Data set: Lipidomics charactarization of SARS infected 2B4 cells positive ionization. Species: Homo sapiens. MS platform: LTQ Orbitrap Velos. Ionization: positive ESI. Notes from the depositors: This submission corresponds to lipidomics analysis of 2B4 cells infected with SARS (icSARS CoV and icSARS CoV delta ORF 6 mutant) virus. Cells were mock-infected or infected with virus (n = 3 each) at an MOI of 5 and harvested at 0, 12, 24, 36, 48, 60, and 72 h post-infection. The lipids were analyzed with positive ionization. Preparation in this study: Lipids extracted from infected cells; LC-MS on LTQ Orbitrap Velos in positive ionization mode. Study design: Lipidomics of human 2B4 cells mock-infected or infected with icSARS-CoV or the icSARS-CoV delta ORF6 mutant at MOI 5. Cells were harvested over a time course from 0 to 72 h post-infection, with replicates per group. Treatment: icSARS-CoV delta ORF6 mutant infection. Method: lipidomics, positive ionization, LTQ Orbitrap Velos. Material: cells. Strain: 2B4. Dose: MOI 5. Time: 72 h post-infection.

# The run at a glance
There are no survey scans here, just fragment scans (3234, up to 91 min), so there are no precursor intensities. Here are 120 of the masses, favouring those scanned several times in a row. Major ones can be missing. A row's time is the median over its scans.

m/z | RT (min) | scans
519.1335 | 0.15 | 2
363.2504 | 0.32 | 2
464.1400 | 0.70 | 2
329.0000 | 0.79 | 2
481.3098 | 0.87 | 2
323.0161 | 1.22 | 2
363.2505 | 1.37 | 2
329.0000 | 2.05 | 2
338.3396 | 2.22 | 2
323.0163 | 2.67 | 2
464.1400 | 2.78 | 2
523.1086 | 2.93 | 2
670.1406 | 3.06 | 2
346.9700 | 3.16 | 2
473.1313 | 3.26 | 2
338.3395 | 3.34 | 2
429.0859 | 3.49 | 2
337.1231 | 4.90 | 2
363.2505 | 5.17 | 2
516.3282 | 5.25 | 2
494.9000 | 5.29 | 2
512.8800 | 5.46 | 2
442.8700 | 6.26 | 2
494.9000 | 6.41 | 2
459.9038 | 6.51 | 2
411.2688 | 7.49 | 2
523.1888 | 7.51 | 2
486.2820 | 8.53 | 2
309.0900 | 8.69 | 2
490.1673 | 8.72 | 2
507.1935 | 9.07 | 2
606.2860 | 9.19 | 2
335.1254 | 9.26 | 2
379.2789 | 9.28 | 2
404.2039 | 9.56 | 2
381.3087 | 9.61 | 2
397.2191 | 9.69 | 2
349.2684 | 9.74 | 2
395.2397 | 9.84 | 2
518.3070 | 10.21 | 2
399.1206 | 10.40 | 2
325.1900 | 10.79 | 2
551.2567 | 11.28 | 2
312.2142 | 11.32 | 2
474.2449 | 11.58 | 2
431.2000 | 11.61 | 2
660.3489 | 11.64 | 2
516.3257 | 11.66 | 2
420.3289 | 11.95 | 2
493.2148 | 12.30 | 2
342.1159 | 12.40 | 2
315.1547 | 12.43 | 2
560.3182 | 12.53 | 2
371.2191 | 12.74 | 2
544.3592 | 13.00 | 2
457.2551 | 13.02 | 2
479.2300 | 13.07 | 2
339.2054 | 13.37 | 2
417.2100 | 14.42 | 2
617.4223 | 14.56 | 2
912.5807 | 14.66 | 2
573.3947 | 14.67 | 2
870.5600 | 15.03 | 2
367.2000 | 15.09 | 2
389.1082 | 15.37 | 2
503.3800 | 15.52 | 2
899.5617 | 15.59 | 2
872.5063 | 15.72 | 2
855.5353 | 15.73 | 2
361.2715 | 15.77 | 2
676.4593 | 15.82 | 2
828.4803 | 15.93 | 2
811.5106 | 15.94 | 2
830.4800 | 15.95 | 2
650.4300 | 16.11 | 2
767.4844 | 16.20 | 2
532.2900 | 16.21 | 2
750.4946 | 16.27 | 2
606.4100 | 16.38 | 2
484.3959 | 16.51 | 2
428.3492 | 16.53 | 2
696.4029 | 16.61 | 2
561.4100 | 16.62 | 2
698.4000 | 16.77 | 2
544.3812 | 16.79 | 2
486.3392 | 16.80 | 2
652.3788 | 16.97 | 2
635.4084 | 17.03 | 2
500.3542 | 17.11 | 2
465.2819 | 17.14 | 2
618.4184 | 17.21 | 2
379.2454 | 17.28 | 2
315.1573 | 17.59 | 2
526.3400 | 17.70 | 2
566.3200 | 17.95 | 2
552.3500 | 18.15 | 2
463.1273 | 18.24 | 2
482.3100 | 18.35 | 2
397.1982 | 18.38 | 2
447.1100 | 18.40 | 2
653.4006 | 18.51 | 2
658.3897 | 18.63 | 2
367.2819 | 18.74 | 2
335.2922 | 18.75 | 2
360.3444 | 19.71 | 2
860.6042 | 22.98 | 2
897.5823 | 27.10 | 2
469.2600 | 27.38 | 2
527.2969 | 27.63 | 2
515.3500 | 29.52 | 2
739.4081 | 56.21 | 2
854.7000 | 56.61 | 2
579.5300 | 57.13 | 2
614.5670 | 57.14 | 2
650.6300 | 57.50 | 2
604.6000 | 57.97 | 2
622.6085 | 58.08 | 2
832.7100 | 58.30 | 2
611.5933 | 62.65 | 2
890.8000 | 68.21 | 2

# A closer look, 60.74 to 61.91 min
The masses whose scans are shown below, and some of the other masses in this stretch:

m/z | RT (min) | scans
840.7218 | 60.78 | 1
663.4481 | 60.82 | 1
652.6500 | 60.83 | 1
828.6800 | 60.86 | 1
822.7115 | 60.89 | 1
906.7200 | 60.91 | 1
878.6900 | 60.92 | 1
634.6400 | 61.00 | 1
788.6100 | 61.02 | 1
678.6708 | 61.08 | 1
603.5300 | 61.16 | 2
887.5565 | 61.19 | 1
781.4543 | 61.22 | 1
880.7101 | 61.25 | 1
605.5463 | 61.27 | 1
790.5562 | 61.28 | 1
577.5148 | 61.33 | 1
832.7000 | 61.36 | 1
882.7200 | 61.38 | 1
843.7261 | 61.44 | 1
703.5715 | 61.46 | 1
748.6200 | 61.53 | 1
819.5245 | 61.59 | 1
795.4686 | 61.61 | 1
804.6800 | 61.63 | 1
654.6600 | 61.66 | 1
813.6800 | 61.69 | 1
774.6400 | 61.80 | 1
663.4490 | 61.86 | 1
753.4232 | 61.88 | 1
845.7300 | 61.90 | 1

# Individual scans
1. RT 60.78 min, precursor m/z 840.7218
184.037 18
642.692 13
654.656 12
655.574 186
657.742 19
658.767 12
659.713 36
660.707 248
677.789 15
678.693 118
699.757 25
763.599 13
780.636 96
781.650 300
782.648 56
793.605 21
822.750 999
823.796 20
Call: Ion formula C50H98NO8+; adduct and structure open. A better scan would help confirm this. Much of the strong signal is not assigned to this ion.

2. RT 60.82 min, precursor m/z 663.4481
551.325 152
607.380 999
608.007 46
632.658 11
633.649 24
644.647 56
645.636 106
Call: Ion formula C42H64O4P+; adduct and structure open. A better scan would help confirm this. Much of the strong signal is not assigned to this ion.

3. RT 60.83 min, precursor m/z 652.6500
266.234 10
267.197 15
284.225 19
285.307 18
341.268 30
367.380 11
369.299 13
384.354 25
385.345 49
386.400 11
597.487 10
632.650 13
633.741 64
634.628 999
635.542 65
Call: Ranked ion formulas (unconfirmed): C42H86NO3+ 0.15.

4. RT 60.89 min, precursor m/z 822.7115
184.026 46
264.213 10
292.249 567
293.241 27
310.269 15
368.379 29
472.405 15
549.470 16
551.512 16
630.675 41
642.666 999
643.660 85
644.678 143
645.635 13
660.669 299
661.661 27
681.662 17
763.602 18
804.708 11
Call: Probably HexCer 44:1;O2, C50H97NO8, as [M+H-H2O]+. Estimated probability 0.71.
Assigned peaks: 292.249: C15H34NO4+; 660.669: C44H86NO2+

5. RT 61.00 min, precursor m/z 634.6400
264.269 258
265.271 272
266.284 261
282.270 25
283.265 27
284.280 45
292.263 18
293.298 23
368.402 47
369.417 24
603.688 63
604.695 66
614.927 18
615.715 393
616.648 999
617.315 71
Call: Best ion formula, uncertain: C42H84NO2+. A better scan would help confirm this. Much of the strong signal is not assigned to this ion.

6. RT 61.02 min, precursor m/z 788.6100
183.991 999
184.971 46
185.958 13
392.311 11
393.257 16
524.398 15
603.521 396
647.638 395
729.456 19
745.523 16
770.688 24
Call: Best ion formula, uncertain: C44H87NO8P+. Estimated probability 0.87. Class: Glycerophospholipids.
Assigned peaks: 647.638: C43H83O3+

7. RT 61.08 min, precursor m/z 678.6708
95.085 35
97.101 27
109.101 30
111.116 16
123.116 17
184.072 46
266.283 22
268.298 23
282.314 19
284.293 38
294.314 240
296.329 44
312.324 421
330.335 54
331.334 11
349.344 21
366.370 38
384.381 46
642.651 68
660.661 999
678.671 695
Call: Ion C44H88NO3+, likely [M+H]+ of C44H87NO3; structure open. Estimated probability 0.99. Class: Sphingolipids.
Assigned peaks: 294.314: C20H40N+; 296.329: C20H42N+; 312.324: C20H42NO+; 330.335: C20H44NO2+; 384.381: C24H50NO2+; 642.651: C44H84NO+ (loss of 2 H2O); 660.661: C44H86NO2+ (loss of H2O); 678.671: C44H88NO3+ precursor

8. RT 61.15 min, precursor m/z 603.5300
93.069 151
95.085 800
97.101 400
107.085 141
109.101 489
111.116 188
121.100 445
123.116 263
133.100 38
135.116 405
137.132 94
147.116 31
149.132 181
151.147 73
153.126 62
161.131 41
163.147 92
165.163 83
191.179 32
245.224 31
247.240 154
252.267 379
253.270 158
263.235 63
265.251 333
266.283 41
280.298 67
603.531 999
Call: Ion C39H71O4+, likely [M+H-H2O]+ of C39H72O5; structure open. Estimated probability 0.88. Class: Glycerolipids. A better scan would help confirm this.
Assigned peaks: 93.069: C7H9+; 95.085: C7H11+; 97.101: C7H13+; 107.085: C8H11+; 109.101: C8H13+; 111.116: C8H15+; 121.100: C9H13+; 123.116: C9H15+; 133.100: C10H13+; 135.116: C10H15+; 137.132: C10H17+; 149.132: C11H17+; 151.147: C11H19+; 153.126: C10H17O+; 161.131: C12H17+; 163.147: C12H19+; 165.163: C12H21+; 247.240: C18H31+; 263.235: C18H31O+; 265.251: C18H33O+; 603.531: C39H71O4+ precursor

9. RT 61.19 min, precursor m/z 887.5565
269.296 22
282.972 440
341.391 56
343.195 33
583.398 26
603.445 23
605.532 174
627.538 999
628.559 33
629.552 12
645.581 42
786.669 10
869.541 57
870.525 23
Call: Ion C45H85NaO13P+, likely [M+Na]+ of C45H85O13P; structure open. Estimated probability 0.86. Class: Glycerophospholipids. A better scan would help confirm this.
Assigned peaks: 869.541: C45H83NaO12P+ (loss of H2O)

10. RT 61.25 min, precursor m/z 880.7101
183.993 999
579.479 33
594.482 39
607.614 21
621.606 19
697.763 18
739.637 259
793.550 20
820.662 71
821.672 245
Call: Probably PC O-44:4, C52H98NO7P, as [M+H]+. A better scan would help confirm this. Estimated probability 0.84.
Assigned peaks: 820.662: C49H91NO6P+ (loss of C3H8O); 821.672: C50H94O6P+ (loss of C2H5NO)

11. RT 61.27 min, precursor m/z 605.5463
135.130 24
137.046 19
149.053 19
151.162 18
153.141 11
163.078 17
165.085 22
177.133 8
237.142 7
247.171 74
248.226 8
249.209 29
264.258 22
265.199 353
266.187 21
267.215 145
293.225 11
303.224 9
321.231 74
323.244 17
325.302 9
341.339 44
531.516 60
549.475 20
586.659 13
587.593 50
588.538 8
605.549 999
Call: Best ion formula, uncertain: C39H73O4+. A better scan would help confirm this.

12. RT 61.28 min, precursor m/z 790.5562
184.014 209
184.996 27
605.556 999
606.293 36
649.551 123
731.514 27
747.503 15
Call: PS 36:1, C42H80NO10P, [M+H]+; phosphatidylserine by its class-specific fragments.
Assigned peaks: 184.014: C7H7NO3P+; 605.556: C36H78O4P+; 649.551: C37H78O6P+

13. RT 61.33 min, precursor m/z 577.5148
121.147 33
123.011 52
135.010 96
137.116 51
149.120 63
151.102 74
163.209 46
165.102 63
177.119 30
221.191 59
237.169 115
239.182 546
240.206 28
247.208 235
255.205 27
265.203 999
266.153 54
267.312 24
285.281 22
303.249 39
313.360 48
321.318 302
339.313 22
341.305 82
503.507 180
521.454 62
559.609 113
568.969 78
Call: Best ion formula, uncertain: C37H69O4+. A better scan would help confirm this.

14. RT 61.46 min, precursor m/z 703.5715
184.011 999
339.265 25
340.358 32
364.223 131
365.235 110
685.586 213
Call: Ranked ion formulas (unconfirmed): C39H80N2O6P+ 0.09.

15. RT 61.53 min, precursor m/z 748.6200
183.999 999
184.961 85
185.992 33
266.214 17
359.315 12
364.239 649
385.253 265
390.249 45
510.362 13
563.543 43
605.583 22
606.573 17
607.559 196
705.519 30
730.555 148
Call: Ranked ion formulas (unconfirmed): C42H87NO7P+ 0.33.

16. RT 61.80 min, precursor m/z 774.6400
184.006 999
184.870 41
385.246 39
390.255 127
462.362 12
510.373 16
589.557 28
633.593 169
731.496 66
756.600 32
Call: Best ion formula, uncertain: C44H89NO7P+. A better scan would help confirm this.

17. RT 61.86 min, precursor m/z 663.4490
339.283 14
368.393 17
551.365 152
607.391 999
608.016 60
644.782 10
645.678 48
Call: Ion C42H64O4P+, likely [M+H]+ of C42H63O4P; structure open. A better scan would help confirm this. Estimated probability 0.74.
Possible structures for C42H63O4P [M+H]+ (probability): 36% Tris(2,4-di-tert-butylphenyl)phosphate, CC(C)(C)c1ccc(OP(=O)(Oc2ccc(C(C)(C)C)cc2C(C)(C)C)Oc2ccc(C(C)(C)C)cc2C(C)(C)C)c(C(C)(C)C)c1; 3% tris(2,5-ditert-butylphenyl) phosphate, CC(C)(C)c1ccc(C(C)(C)C)c(OP(=O)(Oc2cc(C(C)(C)C)ccc2C(C)(C)C)Oc2cc(C(C)(C)C)ccc2C(C)(C)C)c1; 61% not listed
Assigned peaks: 551.365: C35H52O3P+; 607.391: C38H56O4P+ (loss of C4H8)

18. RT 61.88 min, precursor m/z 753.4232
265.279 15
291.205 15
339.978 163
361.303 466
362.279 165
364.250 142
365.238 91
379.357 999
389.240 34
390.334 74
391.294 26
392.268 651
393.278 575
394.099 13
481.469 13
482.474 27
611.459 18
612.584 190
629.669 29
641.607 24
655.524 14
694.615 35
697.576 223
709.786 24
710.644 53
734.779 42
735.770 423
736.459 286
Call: No confident match or formula.

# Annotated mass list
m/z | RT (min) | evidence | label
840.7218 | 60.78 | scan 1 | probably C50H98NO8+ (the spectrum may be mixed)
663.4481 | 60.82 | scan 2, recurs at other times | probably C42H64O4P+ (the spectrum may be mixed) (perhaps background, or a peak's tail)
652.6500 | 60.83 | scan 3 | unknown
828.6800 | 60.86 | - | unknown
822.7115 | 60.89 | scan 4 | likely HexCer 44:1;O2, C50H97NO8 [M+H-H2O]+
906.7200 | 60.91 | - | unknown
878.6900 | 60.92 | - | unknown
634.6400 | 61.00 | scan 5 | tentatively C42H84NO2+ (the spectrum may be mixed)
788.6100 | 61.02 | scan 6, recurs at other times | tentatively C44H87NO8P+ (perhaps background, or a peak's tail)
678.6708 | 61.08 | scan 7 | probably C44H87NO3 [M+H]+
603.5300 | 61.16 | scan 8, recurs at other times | probably C39H72O5 [M+H-H2O]+ (perhaps background, or a peak's tail)
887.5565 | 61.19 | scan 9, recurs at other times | probably C45H85O13P [M+Na]+ (perhaps background, or a peak's tail)
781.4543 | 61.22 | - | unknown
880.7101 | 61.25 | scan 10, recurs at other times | likely PC O-44:4, C52H98NO7P [M+H]+ (perhaps background, or a peak's tail)
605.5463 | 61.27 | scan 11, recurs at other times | tentatively C39H73O4+ (perhaps background, or a peak's tail)
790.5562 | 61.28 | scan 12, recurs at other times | PS 36:1, C42H80NO10P [M+H]+ (perhaps background, or a peak's tail)
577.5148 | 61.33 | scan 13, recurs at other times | tentatively C37H69O4+ (perhaps background, or a peak's tail)
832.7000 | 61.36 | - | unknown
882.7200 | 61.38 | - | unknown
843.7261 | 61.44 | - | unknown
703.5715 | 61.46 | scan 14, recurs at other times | unknown (perhaps background, or a peak's tail)
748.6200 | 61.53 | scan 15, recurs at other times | unknown (perhaps background, or a peak's tail)
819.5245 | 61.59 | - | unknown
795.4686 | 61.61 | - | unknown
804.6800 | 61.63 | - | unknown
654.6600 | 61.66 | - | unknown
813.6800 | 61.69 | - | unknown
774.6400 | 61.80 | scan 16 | tentatively C44H89NO7P+
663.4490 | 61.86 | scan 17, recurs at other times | probably C42H63O4P [M+H]+ (perhaps background, or a peak's tail)
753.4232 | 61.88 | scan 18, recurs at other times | unknown (perhaps background, or a peak's tail)
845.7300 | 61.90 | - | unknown